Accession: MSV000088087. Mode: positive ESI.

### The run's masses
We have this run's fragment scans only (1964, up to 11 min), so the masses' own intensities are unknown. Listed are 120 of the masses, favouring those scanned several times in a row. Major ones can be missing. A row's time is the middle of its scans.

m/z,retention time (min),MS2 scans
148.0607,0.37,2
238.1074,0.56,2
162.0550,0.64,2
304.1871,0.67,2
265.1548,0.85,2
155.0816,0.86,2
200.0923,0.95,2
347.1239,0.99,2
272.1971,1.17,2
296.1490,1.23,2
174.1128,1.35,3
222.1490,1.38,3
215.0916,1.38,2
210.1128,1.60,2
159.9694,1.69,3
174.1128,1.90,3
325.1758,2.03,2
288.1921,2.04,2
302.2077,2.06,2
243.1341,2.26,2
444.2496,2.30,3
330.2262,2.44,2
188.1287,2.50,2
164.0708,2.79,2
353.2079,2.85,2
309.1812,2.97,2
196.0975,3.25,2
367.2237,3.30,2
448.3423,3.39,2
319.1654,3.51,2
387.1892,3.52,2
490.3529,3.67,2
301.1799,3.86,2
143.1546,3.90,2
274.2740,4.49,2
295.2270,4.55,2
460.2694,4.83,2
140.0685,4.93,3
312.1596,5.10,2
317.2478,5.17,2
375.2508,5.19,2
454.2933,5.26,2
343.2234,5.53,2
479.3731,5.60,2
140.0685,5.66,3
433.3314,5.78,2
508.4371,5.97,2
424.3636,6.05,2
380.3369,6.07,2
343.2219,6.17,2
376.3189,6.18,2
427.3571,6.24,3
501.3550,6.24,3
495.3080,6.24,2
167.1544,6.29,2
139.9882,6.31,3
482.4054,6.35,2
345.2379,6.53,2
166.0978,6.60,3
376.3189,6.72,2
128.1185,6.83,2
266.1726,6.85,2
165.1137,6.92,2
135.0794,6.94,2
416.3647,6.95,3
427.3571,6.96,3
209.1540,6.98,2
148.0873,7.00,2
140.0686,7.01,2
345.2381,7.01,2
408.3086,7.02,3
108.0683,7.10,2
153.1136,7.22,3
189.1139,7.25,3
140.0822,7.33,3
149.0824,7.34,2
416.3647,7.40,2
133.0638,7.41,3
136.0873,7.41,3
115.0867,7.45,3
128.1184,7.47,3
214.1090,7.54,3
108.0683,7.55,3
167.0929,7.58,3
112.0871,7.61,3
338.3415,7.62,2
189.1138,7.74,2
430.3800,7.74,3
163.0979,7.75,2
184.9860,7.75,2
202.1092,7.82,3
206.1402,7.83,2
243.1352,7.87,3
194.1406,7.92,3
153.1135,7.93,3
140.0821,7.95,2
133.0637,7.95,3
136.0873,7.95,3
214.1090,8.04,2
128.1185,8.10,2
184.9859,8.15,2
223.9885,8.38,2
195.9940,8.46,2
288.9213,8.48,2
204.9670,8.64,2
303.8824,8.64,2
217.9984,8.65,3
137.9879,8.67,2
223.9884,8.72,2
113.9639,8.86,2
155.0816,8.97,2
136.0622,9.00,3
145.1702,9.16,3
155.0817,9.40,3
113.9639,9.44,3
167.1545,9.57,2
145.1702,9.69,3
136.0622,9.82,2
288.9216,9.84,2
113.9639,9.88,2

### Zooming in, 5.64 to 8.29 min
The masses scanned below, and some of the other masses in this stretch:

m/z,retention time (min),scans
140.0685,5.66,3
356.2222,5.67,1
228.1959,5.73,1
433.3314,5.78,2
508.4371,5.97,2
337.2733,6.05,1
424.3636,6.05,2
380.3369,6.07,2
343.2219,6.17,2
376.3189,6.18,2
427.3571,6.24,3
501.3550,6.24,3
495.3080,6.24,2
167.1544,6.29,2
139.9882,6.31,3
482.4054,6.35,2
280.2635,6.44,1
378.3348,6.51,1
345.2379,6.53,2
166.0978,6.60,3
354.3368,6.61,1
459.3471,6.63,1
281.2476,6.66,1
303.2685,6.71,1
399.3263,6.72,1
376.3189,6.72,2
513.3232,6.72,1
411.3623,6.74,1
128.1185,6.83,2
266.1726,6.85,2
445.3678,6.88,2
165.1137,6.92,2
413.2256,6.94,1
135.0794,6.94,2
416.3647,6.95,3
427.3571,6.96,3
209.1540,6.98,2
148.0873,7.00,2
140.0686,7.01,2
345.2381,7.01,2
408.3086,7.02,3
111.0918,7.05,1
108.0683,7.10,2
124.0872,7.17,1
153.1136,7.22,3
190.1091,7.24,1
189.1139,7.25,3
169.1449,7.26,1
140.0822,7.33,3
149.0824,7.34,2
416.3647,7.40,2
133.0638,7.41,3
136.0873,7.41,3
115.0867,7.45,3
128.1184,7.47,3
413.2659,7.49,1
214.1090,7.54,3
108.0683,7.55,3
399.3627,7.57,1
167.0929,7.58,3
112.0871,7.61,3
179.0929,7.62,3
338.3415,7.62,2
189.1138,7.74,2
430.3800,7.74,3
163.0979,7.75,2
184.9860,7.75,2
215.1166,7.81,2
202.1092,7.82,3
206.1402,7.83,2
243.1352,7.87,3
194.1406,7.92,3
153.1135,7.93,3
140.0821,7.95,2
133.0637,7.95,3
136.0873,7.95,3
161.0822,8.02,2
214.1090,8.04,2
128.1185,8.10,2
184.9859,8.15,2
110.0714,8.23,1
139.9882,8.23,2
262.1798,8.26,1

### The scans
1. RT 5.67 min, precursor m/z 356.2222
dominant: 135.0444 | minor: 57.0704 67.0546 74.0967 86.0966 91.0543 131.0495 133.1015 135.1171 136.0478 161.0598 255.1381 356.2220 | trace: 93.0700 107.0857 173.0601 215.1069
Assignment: Ion formula C22H30NO3+; adduct and structure open. Confidence 1.00.
Assigned peaks: 356.2220 = C22H30NO3+ (precursor); 255.1381 = C17H19O2+; 215.1069 = C14H15O2+; 173.0601 = C11H9O2+; 161.0598 = C10H9O2+; 135.1171 = C10H15+; 135.0444 = C8H7O2+; 133.1015 = C10H13+; 131.0495 = C9H7O+; 107.0857 = C8H11+; 93.0700 = C7H9+; 91.0543 = C7H7+; 86.0966 = C5H12N+; 74.0967 = C4H12N+; 67.0546 = C5H7+; 57.0704 = C4H9+

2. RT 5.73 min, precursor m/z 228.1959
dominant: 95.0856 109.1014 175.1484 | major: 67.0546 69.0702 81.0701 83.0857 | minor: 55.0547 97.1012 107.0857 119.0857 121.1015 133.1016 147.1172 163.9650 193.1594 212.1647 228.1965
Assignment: Ion formula C13H26NO2+; adduct and structure open. Confidence 1.00.
Assigned peaks: 228.1965 = C13H26NO2+ (precursor); 212.1647 = C12H22NO2+ (loss of CH4); 193.1594 = C13H21O+ (loss of H2O + NH3); 175.1484 = C13H19+ (loss of 2 H2O + NH3); 147.1172 = C11H15+; 133.1016 = C10H13+; 121.1015 = C9H13+; 119.0857 = C9H11+; 109.1014 = C8H13+; 107.0857 = C8H11+; 97.1012 = C7H13+; 95.0856 = C7H11+; 83.0857 = C6H11+; 81.0701 = C6H9+; 69.0702 = C5H9+; 67.0546 = C5H7+; 55.0547 = C4H7+

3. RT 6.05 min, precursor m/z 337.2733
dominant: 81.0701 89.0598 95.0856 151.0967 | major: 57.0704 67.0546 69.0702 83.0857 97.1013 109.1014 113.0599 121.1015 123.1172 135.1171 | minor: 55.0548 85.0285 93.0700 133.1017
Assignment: Ion formula C21H37O3+; adduct and structure open. Confidence 0.99.
Assigned peaks: 135.1171 = C10H15+; 133.1017 = C10H13+; 123.1172 = C9H15+; 121.1015 = C9H13+; 113.0599 = C6H9O2+; 109.1014 = C8H13+; 97.1013 = C7H13+; 95.0856 = C7H11+; 93.0700 = C7H9+; 85.0285 = C4H5O2+; 83.0857 = C6H11+; 81.0701 = C6H9+; 69.0702 = C5H9+; 67.0546 = C5H7+; 57.0704 = C4H9+; 55.0548 = C4H7+

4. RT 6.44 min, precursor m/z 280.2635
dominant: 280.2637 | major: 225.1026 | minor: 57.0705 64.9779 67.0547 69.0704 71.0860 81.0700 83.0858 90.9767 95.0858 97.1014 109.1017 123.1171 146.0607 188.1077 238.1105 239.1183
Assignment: Tentative composition C18H34NO+. Another ion of the same compound would help confirm this. Confidence 0.86.
Assigned peaks: 280.2637 = C18H34NO+ (precursor); 123.1171 = C9H15+; 109.1017 = C8H13+; 97.1014 = C7H13+; 95.0858 = C7H11+; 83.0858 = C6H11+; 81.0700 = C6H9+; 71.0860 = C5H11+; 69.0704 = C5H9+; 67.0547 = C5H7+; 57.0705 = C4H9+

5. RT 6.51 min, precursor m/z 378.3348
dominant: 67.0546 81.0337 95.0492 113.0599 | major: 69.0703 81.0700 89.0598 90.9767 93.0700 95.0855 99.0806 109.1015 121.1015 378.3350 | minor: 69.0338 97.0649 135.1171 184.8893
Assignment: C22H45NNaO2+; most likely C22H45NO2 as [M+Na]+. No structure assigned. Another ion of the same compound would help confirm this. Confidence 0.83.
Assigned peaks: 378.3350 = C22H45NNaO2+ (precursor); 135.1171 = C10H15+; 121.1015 = C9H13+; 113.0599 = C6H9O2+; 109.1015 = C8H13+; 99.0806 = C6H11O+; 97.0649 = C6H9O+; 95.0855 = C7H11+; 95.0492 = C6H7O+; 93.0700 = C7H9+; 81.0700 = C6H9+; 81.0337 = C5H5O+; 69.0703 = C5H9+; 69.0338 = C4H5O+; 67.0546 = C5H7+

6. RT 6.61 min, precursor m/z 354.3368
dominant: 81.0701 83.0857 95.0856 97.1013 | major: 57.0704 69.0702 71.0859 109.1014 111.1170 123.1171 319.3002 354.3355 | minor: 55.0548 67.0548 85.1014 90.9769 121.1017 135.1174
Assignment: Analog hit: FA 22:1 amide | [M+H]+ | delta +15.9949 | +O. Likely C22H43NO2, observed as [M+H]+. Suggests an extra oxygen (hydroxylated or oxidized form). The link is tentative.
Assigned peaks: 354.3355 = C22H44NO2+ (precursor); 319.3002 = C22H39O+ (loss of H2O + NH3); 135.1174 = C10H15+; 123.1171 = C9H15+; 121.1017 = C9H13+; 111.1170 = C8H15+; 109.1014 = C8H13+; 97.1013 = C7H13+; 95.0856 = C7H11+; 85.1014 = C6H13+; 83.0857 = C6H11+; 81.0701 = C6H9+; 71.0859 = C5H11+; 69.0702 = C5H9+; 67.0548 = C5H7+; 57.0704 = C4H9+; 55.0548 = C4H7+

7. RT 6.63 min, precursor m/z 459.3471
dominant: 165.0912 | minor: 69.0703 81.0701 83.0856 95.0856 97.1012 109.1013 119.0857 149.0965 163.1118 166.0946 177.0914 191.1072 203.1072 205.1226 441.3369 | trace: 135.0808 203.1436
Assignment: Ion formula C29H47O4+; adduct and structure open. Confidence 1.00. Likely class: Prenol lipids.
Assigned peaks: 441.3369 = C29H45O3+ (loss of H2O); 205.1226 = C13H17O2+; 203.1436 = C14H19O+; 203.1072 = C13H15O2+; 191.1072 = C12H15O2+; 177.0914 = C11H13O2+; 165.0912 = C10H13O2+; 163.1118 = C11H15O+; 149.0965 = C10H13O+; 135.0808 = C9H11O+; 119.0857 = C9H11+; 109.1013 = C8H13+; 97.1012 = C7H13+; 95.0856 = C7H11+; 83.0856 = C6H11+; 81.0701 = C6H9+; 69.0703 = C5H9+

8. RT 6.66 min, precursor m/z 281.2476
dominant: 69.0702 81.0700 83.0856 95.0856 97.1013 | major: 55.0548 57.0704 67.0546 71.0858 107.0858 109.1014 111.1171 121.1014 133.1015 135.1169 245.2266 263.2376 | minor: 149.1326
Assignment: Ion formula C18H33O2+; adduct and structure open. Confidence 1.00. Likely class: Fatty Acyls.
Assigned peaks: 263.2376 = C18H31O+ (loss of H2O); 245.2266 = C18H29+ (loss of 2 H2O); 149.1326 = C11H17+; 135.1169 = C10H15+; 133.1015 = C10H13+; 121.1014 = C9H13+; 111.1171 = C8H15+; 109.1014 = C8H13+; 107.0858 = C8H11+; 97.1013 = C7H13+; 95.0856 = C7H11+; 83.0856 = C6H11+; 81.0700 = C6H9+; 71.0858 = C5H11+; 69.0702 = C5H9+; 67.0546 = C5H7+; 57.0704 = C4H9+; 55.0548 = C4H7+

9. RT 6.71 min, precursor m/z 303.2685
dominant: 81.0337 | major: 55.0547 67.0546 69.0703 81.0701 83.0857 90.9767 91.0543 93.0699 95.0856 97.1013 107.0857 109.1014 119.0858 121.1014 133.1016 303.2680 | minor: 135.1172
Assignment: Ion formula C21H35O+; adduct and structure open. Confidence 1.00.
Assigned peaks: 303.2680 = C21H35O+ (precursor); 135.1172 = C10H15+; 133.1016 = C10H13+; 121.1014 = C9H13+; 119.0858 = C9H11+; 109.1014 = C8H13+; 107.0857 = C8H11+; 97.1013 = C7H13+; 95.0856 = C7H11+; 93.0699 = C7H9+; 91.0543 = C7H7+; 83.0857 = C6H11+; 81.0701 = C6H9+; 81.0337 = C5H5O+; 69.0703 = C5H9+; 67.0546 = C5H7+; 55.0547 = C4H7+

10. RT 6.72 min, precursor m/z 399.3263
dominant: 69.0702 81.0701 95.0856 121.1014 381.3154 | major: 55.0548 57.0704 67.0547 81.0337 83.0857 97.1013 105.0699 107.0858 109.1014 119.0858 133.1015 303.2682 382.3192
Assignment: Neutral losses: H2O to 381.3154. Fragments with one fitting formula: 133.1015 C10H13+, 121.1014 C9H13+, 119.0858 C9H11+, 109.1014 C8H13+, 107.0858 C8H11+, 105.0699 C8H9+, 97.1013 C7H13+, 95.0856 C7H11+, 83.0857 C6H11+, 81.0701 C6H9+, 81.0337 C5H5O+, 69.0702 C5H9+, 67.0547 C5H7+, 57.0704 C4H9+, 55.0548 C4H7+.

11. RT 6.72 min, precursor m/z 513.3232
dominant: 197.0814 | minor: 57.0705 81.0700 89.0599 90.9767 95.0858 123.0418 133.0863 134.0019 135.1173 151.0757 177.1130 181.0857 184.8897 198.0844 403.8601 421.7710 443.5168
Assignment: Tentative composition C31H45O6+. A better scan would help confirm this. Confidence 0.74.
Assigned peaks: 197.0814 = C10H13O4+; 181.0857 = C10H13O3+; 151.0757 = C9H11O2+; 135.1173 = C10H15+; 95.0858 = C7H11+; 81.0700 = C6H9+; 57.0705 = C4H9+

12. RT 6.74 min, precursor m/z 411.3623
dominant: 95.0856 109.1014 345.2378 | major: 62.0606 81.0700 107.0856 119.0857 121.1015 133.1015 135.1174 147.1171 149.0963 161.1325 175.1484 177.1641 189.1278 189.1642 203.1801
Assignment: Ion formula C29H47O+; adduct and structure open. Confidence 1.00.
Assigned peaks: 203.1801 = C15H23+; 189.1642 = C14H21+; 189.1278 = C13H17O+; 177.1641 = C13H21+; 175.1484 = C13H19+; 161.1325 = C12H17+; 149.0963 = C10H13O+; 147.1171 = C11H15+; 135.1174 = C10H15+; 133.1015 = C10H13+; 121.1015 = C9H13+; 119.0857 = C9H11+; 109.1014 = C8H13+; 107.0856 = C8H11+; 95.0856 = C7H11+; 81.0700 = C6H9+

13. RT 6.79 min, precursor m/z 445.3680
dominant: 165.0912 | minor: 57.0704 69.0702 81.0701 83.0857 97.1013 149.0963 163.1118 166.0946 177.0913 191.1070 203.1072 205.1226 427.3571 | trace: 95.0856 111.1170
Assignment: Ion formula C29H49O3+; adduct and structure open. Confidence 1.00.
Assigned peaks: 427.3571 = C29H47O2+ (loss of H2O); 205.1226 = C13H17O2+; 203.1072 = C13H15O2+; 191.1070 = C12H15O2+; 177.0913 = C11H13O2+; 165.0912 = C10H13O2+; 163.1118 = C11H15O+; 149.0963 = C10H13O+; 111.1170 = C8H15+; 97.1013 = C7H13+; 95.0856 = C7H11+; 83.0857 = C6H11+; 81.0701 = C6H9+; 69.0702 = C5H9+; 57.0704 = C4H9+

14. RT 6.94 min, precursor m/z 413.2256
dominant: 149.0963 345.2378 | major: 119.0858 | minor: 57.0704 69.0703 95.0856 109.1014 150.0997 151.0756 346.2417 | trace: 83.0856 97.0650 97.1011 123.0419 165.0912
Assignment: Fragments with one fitting formula: 151.0756 C9H11O2+, 149.0963 C10H13O+, 119.0858 C9H11+, 109.1014 C8H13+, 95.0856 C7H11+, 69.0703 C5H9+, 57.0704 C4H9+.

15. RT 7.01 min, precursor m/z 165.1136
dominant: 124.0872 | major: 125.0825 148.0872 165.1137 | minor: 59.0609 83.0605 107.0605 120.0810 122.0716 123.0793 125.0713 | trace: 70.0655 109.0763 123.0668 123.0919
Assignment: Ion formula C8H13N4+; adduct and structure open. Confidence 1.00.
Assigned peaks: 165.1137 = C8H13N4+ (precursor); 148.0872 = C8H10N3+ (loss of NH3); 125.0825 = C5H9N4+ (loss of C3H4); 124.0872 = C6H10N3+ (loss of C2H3N); 123.0919 = C7H11N2+ (loss of CH2N2); 123.0668 = C5H7N4+ (loss of C3H6); 122.0716 = C6H8N3+ (loss of C2H5N); 109.0763 = C6H9N2+ (loss of C2H4N2); 107.0605 = C6H7N2+ (loss of C2H6N2); 83.0605 = C4H7N2+ (loss of C4H6N2); 70.0655 = C4H8N+ (loss of C4H5N3); 59.0609 = C2H7N2+

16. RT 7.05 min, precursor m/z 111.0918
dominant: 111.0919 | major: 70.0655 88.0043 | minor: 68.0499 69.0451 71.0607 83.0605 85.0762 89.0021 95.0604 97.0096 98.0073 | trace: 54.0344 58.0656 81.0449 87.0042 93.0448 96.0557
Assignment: Ion formula C6H11N2+; adduct and structure open. Confidence 1.00.
Assigned peaks: 111.0919 = C6H11N2+ (precursor); 95.0604 = C5H7N2+ (loss of CH4); 85.0762 = C4H9N2+ (loss of C2H2); 83.0605 = C4H7N2+ (loss of C2H4); 81.0449 = C4H5N2+ (loss of C2H6); 71.0607 = C3H7N2+ (loss of C3H4); 70.0655 = C4H8N+ (loss of C2H3N); 69.0451 = C3H5N2+ (loss of C3H6); 68.0499 = C4H6N+ (loss of C2H5N); 58.0656 = C3H8N+ (loss of C3H3N); 54.0344 = C3H4N+ (loss of C3H7N)

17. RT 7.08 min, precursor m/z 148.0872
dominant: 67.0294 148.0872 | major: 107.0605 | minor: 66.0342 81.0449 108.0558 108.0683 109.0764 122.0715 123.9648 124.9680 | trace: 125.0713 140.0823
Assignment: Ion formula C8H10N3+; adduct and structure open. Confidence 1.00.
Assigned peaks: 148.0872 = C8H10N3+ (precursor); 122.0715 = C6H8N3+ (loss of C2H2); 109.0764 = C6H9N2+ (loss of C2HN); 108.0683 = C6H8N2+•; 108.0558 = C5H6N3+ (loss of C3H4); 107.0605 = C6H7N2+ (loss of C2H3N); 81.0449 = C4H5N2+ (loss of C4H5N); 67.0294 = C3H3N2+ (loss of C5H7N); 66.0342 = C4H4N+ (loss of C4H6N2)

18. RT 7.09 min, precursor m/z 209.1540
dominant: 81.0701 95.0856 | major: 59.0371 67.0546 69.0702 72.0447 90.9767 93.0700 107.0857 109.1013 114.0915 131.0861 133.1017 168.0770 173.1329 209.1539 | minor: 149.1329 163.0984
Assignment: Ion formula C13H21O2+; adduct and structure open. Confidence 1.00.
Assigned peaks: 209.1539 = C13H21O2+ (precursor); 173.1329 = C13H17+ (loss of 2 H2O); 149.1329 = C11H17+ (loss of C2H4O2); 133.1017 = C10H13+ (loss of C3H8O2); 131.0861 = C10H11+; 109.1013 = C8H13+; 107.0857 = C8H11+; 95.0856 = C7H11+; 93.0700 = C7H9+; 81.0701 = C6H9+; 69.0702 = C5H9+; 67.0546 = C5H7+

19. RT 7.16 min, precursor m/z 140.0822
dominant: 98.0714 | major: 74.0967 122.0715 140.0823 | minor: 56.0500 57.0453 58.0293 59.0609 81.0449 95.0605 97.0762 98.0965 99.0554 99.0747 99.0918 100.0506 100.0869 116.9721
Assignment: C6H10N3O+; most likely C6H9N3O as [M+H]+. No structure assigned. Confidence 0.95.
Assigned peaks: 140.0823 = C6H10N3O+ (precursor); 122.0715 = C6H8N3+ (loss of H2O); 100.0506 = C3H6N3O+ (loss of C3H4); 99.0554 = C4H7N2O+ (loss of C2H3N); 98.0714 = C4H8N3+ (loss of C2H2O); 97.0762 = C5H9N2+ (loss of HNCO); 95.0605 = C5H7N2+ (loss of CH3NO); 81.0449 = C4H5N2+ (loss of C2H5NO); 59.0609 = C2H7N2+ (loss of C4H3NO); 58.0293 = C2H4NO+ (loss of C4H6N2); 57.0453 = C2H5N2+ (loss of C4H5NO); 56.0500 = C3H6N+ (loss of C3H4N2O)

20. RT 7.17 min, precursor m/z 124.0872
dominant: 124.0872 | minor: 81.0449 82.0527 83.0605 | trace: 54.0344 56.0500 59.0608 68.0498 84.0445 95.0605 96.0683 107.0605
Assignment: Ion formula C6H10N3+; adduct and structure open. Confidence 1.00.
Assigned peaks: 124.0872 = C6H10N3+ (precursor); 107.0605 = C6H7N2+ (loss of NH3); 95.0605 = C5H7N2+ (loss of CH3N); 83.0605 = C4H7N2+ (loss of C2H3N); 81.0449 = C4H5N2+ (loss of C2H5N); 68.0498 = C4H6N+ (loss of C2H4N2); 59.0608 = C2H7N2+ (loss of C4H3N); 56.0500 = C3H6N+ (loss of C3H4N2); 54.0344 = C3H4N+ (loss of C3H6N2)

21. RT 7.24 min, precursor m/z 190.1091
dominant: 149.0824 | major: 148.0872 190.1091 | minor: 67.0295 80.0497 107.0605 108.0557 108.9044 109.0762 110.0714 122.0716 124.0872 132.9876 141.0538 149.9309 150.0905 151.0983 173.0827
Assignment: Ion formula C9H12N5+; adduct and structure open. Confidence 0.99.
Assigned peaks: 190.1091 = C9H12N5+ (precursor); 173.0827 = C9H9N4+ (loss of NH3); 151.0983 = C7H11N4+ (loss of C2HN); 150.0905 = C7H10N4+•; 149.0824 = C7H9N4+ (loss of C2H3N); 148.0872 = C8H10N3+ (loss of CH2N2); 124.0872 = C6H10N3+ (loss of C3H2N2); 122.0716 = C6H8N3+ (loss of C3H4N2); 110.0714 = C5H8N3+ (loss of C4H4N2); 109.0762 = C6H9N2+ (loss of C3H3N3); 108.0557 = C5H6N3+ (loss of C4H6N2); 107.0605 = C6H7N2+ (loss of C3H5N3); 80.0497 = C5H6N+; 67.0295 = C3H3N2+

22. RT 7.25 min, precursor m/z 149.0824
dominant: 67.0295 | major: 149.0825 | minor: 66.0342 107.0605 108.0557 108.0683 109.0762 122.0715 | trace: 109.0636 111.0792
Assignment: Ion formula C7H9N4+; adduct and structure open. Confidence 1.00.
Assigned peaks: 149.0825 = C7H9N4+ (precursor); 122.0715 = C6H8N3+ (loss of HCN); 109.0762 = C6H9N2+ (loss of CN2); 108.0683 = C6H8N2+•; 108.0557 = C5H6N3+ (loss of C2H3N); 107.0605 = C6H7N2+ (loss of CH2N2); 67.0295 = C3H3N2+ (loss of C4H6N2); 66.0342 = C4H4N+ (loss of C3H5N3)

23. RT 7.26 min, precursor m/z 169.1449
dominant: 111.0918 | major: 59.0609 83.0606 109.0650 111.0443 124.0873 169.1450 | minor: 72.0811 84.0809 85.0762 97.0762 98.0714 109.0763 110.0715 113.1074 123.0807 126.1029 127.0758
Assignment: C8H17N4+; most likely C8H16N4 as [M+H]+. No structure assigned. Confidence 0.82.
Assigned peaks: 169.1450 = C8H17N4+ (precursor); 126.1029 = C6H12N3+ (loss of C2H5N); 124.0873 = C6H10N3+ (loss of C2H7N); 113.1074 = C6H13N2+ (loss of C2H4N2); 111.0918 = C6H11N2+ (loss of C2H6N2); 110.0715 = C5H8N3+ (loss of C3H9N); 109.0763 = C6H9N2+ (loss of C2H8N2); 98.0714 = C4H8N3+ (loss of C4H9N); 97.0762 = C5H9N2+ (loss of C3H8N2); 85.0762 = C4H9N2+ (loss of C4H8N2); 84.0809 = C5H10N+ (loss of C3H7N3); 83.0606 = C4H7N2+ (loss of C4H10N2); 72.0811 = C4H10N+ (loss of C4H7N3); 59.0609 = C2H7N2+

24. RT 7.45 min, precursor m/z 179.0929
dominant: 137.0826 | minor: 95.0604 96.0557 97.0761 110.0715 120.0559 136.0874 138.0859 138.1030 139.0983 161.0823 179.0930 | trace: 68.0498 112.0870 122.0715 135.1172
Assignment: Ion formula C8H11N4O+; adduct and structure open. Confidence 0.96.
Assigned peaks: 179.0930 = C8H11N4O+ (precursor); 161.0823 = C8H9N4+ (loss of H2O); 137.0826 = C6H9N4+ (loss of C2H2O); 136.0874 = C7H10N3+ (loss of HNCO); 122.0715 = C6H8N3+ (loss of C2H3NO); 120.0559 = C6H6N3+ (loss of C2H5NO); 112.0870 = C5H10N3+ (loss of C3HNO); 110.0715 = C5H8N3+ (loss of C3H3NO); 97.0761 = C5H9N2+ (loss of C3H2N2O); 96.0557 = C4H6N3+ (loss of C4H5NO); 95.0604 = C5H7N2+ (loss of C3H4N2O); 68.0498 = C4H6N+

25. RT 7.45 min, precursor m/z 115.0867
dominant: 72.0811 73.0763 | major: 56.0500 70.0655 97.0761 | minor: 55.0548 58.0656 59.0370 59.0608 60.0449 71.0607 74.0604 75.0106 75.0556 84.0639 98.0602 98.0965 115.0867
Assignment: C5H11N2O+; most likely C5H10N2O as [M+H]+. No structure assigned. Confidence 0.91.
Assigned peaks: 115.0867 = C5H11N2O+ (precursor); 98.0602 = C5H8NO+ (loss of NH3); 97.0761 = C5H9N2+ (loss of H2O); 75.0556 = C2H7N2O+ (loss of C3H4); 74.0604 = C3H8NO+ (loss of C2H3N); 73.0763 = C3H9N2+ (loss of C2H2O); 72.0811 = C4H10N+ (loss of HNCO); 71.0607 = C3H7N2+ (loss of C2H4O); 70.0655 = C4H8N+ (loss of CH3NO); 60.0449 = C2H6NO+ (loss of C3H5N); 59.0608 = C2H7N2+ (loss of C3H4O); 58.0656 = C3H8N+ (loss of C2H3NO); 56.0500 = C3H6N+ (loss of C2H5NO); 55.0548 = C4H7+ (loss of CH4N2O)

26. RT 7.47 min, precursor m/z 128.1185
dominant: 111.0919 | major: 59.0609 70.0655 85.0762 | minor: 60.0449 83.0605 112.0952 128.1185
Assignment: Ion formula C6H14N3+; adduct and structure open. Confidence 1.00.
Ranked candidates for C6H13N3 [M+H]+: 2-(2-methyl-4,5-dihydroimidazol-1-yl)ethanamine, CC1=NCCN1CCN: 0.10; none of these: 0.90
Assigned peaks: 128.1185 = C6H14N3+ (precursor); 111.0919 = C6H11N2+ (loss of NH3); 85.0762 = C4H9N2+ (loss of C2H5N); 83.0605 = C4H7N2+ (loss of C2H7N); 70.0655 = C4H8N+ (loss of C2H6N2); 59.0609 = C2H7N2+ (loss of C4H7N)

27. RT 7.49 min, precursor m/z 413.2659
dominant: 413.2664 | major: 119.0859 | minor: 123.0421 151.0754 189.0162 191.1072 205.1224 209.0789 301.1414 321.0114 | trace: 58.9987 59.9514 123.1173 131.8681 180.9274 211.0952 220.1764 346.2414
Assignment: C24H38NaO4+; most likely C24H38O4 as [M+Na]+. No structure assigned. Confidence 0.83. Likely class: Benzene and substituted derivatives. A better scan would help confirm this.
Assigned peaks: 413.2664 = C24H38NaO4+ (precursor); 301.1414 = C16H22NaO4+; 211.0952 = C9H16NaO4+; 209.0789 = C9H14NaO4+; 205.1224 = C13H17O2+; 191.1072 = C12H15O2+; 189.0162 = C8H6NaO4+; 151.0754 = C9H11O2+; 123.1173 = C9H15+; 123.0421 = C5H8NaO2+; 119.0859 = C9H11+

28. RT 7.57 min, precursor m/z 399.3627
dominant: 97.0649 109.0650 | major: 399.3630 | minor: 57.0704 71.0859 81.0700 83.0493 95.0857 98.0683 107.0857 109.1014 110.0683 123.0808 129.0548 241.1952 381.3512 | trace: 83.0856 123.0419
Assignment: [M+H]+ of C28H46O; best candidate, uncertain: campest-4-en-3-one, CC(C)C(C)CCC(C)C1CCC2C3CCC4=CC(=O)CCC4(C)C3CCC12C. Confidence 0.66.
Ranked candidates for C28H46O [M+H]+: campest-4-en-3-one, CC(C)C(C)CCC(C)C1CCC2C3CCC4=CC(=O)CCC4(C)C3CCC12C: 0.66; CCC(C)CCCC(C)C1CCC2C3CCC4=CC(=O)CCC4(C)C3CCC12C: 0.03; none of these: 0.31
Assigned peaks: 399.3630 = C28H47O+ (precursor); 381.3512 = C28H45+ (loss of H2O); 241.1952 = C18H25+; 123.0808 = C8H11O+; 109.1014 = C8H13+; 109.0650 = C7H9O+; 107.0857 = C8H11+; 97.0649 = C6H9O+; 95.0857 = C7H11+; 83.0856 = C6H11+; 83.0493 = C5H7O+; 81.0700 = C6H9+; 71.0859 = C5H11+; 57.0704 = C4H9+

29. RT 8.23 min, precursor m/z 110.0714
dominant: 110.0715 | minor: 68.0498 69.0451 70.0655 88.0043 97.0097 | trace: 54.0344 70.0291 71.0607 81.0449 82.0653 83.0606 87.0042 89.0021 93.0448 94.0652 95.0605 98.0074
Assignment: Ion formula C5H8N3+; adduct and structure open. Confidence 1.00.
Assigned peaks: 110.0715 = C5H8N3+ (precursor); 93.0448 = C5H5N2+ (loss of NH3); 83.0606 = C4H7N2+ (loss of HCN); 81.0449 = C4H5N2+ (loss of CH3N); 71.0607 = C3H7N2+ (loss of C2HN); 70.0655 = C4H8N+ (loss of CN2); 69.0451 = C3H5N2+ (loss of C2H3N); 68.0498 = C4H6N+ (loss of CH2N2); 54.0344 = C3H4N+ (loss of C2H4N2)

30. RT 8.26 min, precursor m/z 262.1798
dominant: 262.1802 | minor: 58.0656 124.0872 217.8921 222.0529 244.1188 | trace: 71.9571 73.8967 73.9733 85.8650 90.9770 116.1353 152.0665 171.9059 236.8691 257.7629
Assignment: Ion formula C16H24NO2+; adduct and structure open. A better scan would help confirm this.

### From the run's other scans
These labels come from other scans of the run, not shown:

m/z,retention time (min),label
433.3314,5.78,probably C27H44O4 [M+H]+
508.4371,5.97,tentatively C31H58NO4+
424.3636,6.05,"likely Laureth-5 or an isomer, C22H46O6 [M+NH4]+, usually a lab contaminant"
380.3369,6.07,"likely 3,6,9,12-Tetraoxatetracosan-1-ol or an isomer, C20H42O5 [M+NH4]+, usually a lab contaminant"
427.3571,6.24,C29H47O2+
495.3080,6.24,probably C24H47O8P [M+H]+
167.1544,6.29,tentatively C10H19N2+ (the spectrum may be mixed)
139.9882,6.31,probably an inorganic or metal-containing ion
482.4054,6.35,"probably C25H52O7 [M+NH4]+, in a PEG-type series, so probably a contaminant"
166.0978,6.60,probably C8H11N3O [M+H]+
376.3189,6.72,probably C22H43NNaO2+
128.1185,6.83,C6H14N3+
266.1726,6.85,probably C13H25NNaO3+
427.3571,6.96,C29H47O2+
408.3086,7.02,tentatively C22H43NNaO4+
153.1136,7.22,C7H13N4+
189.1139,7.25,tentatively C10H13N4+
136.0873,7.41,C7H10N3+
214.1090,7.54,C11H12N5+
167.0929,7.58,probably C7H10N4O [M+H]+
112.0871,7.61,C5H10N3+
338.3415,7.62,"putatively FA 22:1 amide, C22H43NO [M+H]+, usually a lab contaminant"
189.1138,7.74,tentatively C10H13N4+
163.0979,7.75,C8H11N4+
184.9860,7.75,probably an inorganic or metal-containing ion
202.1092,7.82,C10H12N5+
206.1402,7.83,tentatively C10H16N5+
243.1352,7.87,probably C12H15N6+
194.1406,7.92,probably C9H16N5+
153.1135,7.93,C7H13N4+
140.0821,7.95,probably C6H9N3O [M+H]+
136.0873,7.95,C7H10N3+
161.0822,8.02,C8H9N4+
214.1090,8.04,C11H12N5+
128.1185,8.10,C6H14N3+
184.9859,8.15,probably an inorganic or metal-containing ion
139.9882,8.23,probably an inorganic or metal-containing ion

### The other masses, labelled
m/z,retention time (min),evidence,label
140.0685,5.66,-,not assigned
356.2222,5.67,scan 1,C22H30NO3+
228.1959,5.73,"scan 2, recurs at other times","C13H26NO2+ (perhaps background, or a peak's tail)"
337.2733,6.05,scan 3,C21H37O3+
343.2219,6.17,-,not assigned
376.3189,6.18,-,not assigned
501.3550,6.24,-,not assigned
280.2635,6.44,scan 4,tentatively C18H34NO+
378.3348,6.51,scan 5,probably C22H45NO2 [M+Na]+
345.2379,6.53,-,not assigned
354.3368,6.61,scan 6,probably C22H43NO2 [M+H]+
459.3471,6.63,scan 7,C29H47O4+
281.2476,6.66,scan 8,C18H33O2+
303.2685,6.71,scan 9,C21H35O+
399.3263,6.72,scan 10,not assigned
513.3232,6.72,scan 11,tentatively C31H45O6+
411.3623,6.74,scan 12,C29H47O+
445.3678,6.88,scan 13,C29H49O3+
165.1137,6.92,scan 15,C8H13N4+
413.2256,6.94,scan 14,not assigned
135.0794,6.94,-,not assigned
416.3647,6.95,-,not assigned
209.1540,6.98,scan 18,C13H21O2+
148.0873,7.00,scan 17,C8H10N3+
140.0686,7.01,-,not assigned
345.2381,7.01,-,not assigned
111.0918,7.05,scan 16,C6H11N2+
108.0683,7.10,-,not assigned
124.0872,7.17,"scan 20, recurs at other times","C6H10N3+ (perhaps background, or a peak's tail)"
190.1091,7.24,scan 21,C9H12N5+
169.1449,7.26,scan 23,probably C8H16N4 [M+H]+
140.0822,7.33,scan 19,probably C6H9N3O [M+H]+
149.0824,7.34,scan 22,C7H9N4+
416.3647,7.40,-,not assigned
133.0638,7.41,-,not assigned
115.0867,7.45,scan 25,probably C5H10N2O [M+H]+
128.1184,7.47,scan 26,C6H14N3+
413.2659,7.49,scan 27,probably C24H38O4 [M+Na]+
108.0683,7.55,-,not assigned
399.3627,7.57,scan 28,"tentatively campest-4-en-3-one, C28H46O [M+H]+"
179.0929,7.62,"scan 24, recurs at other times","C8H11N4O+ (perhaps background, or a peak's tail)"
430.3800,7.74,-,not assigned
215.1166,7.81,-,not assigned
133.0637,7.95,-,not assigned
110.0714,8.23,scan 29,C5H8N3+
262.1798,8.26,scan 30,probably C16H24NO2+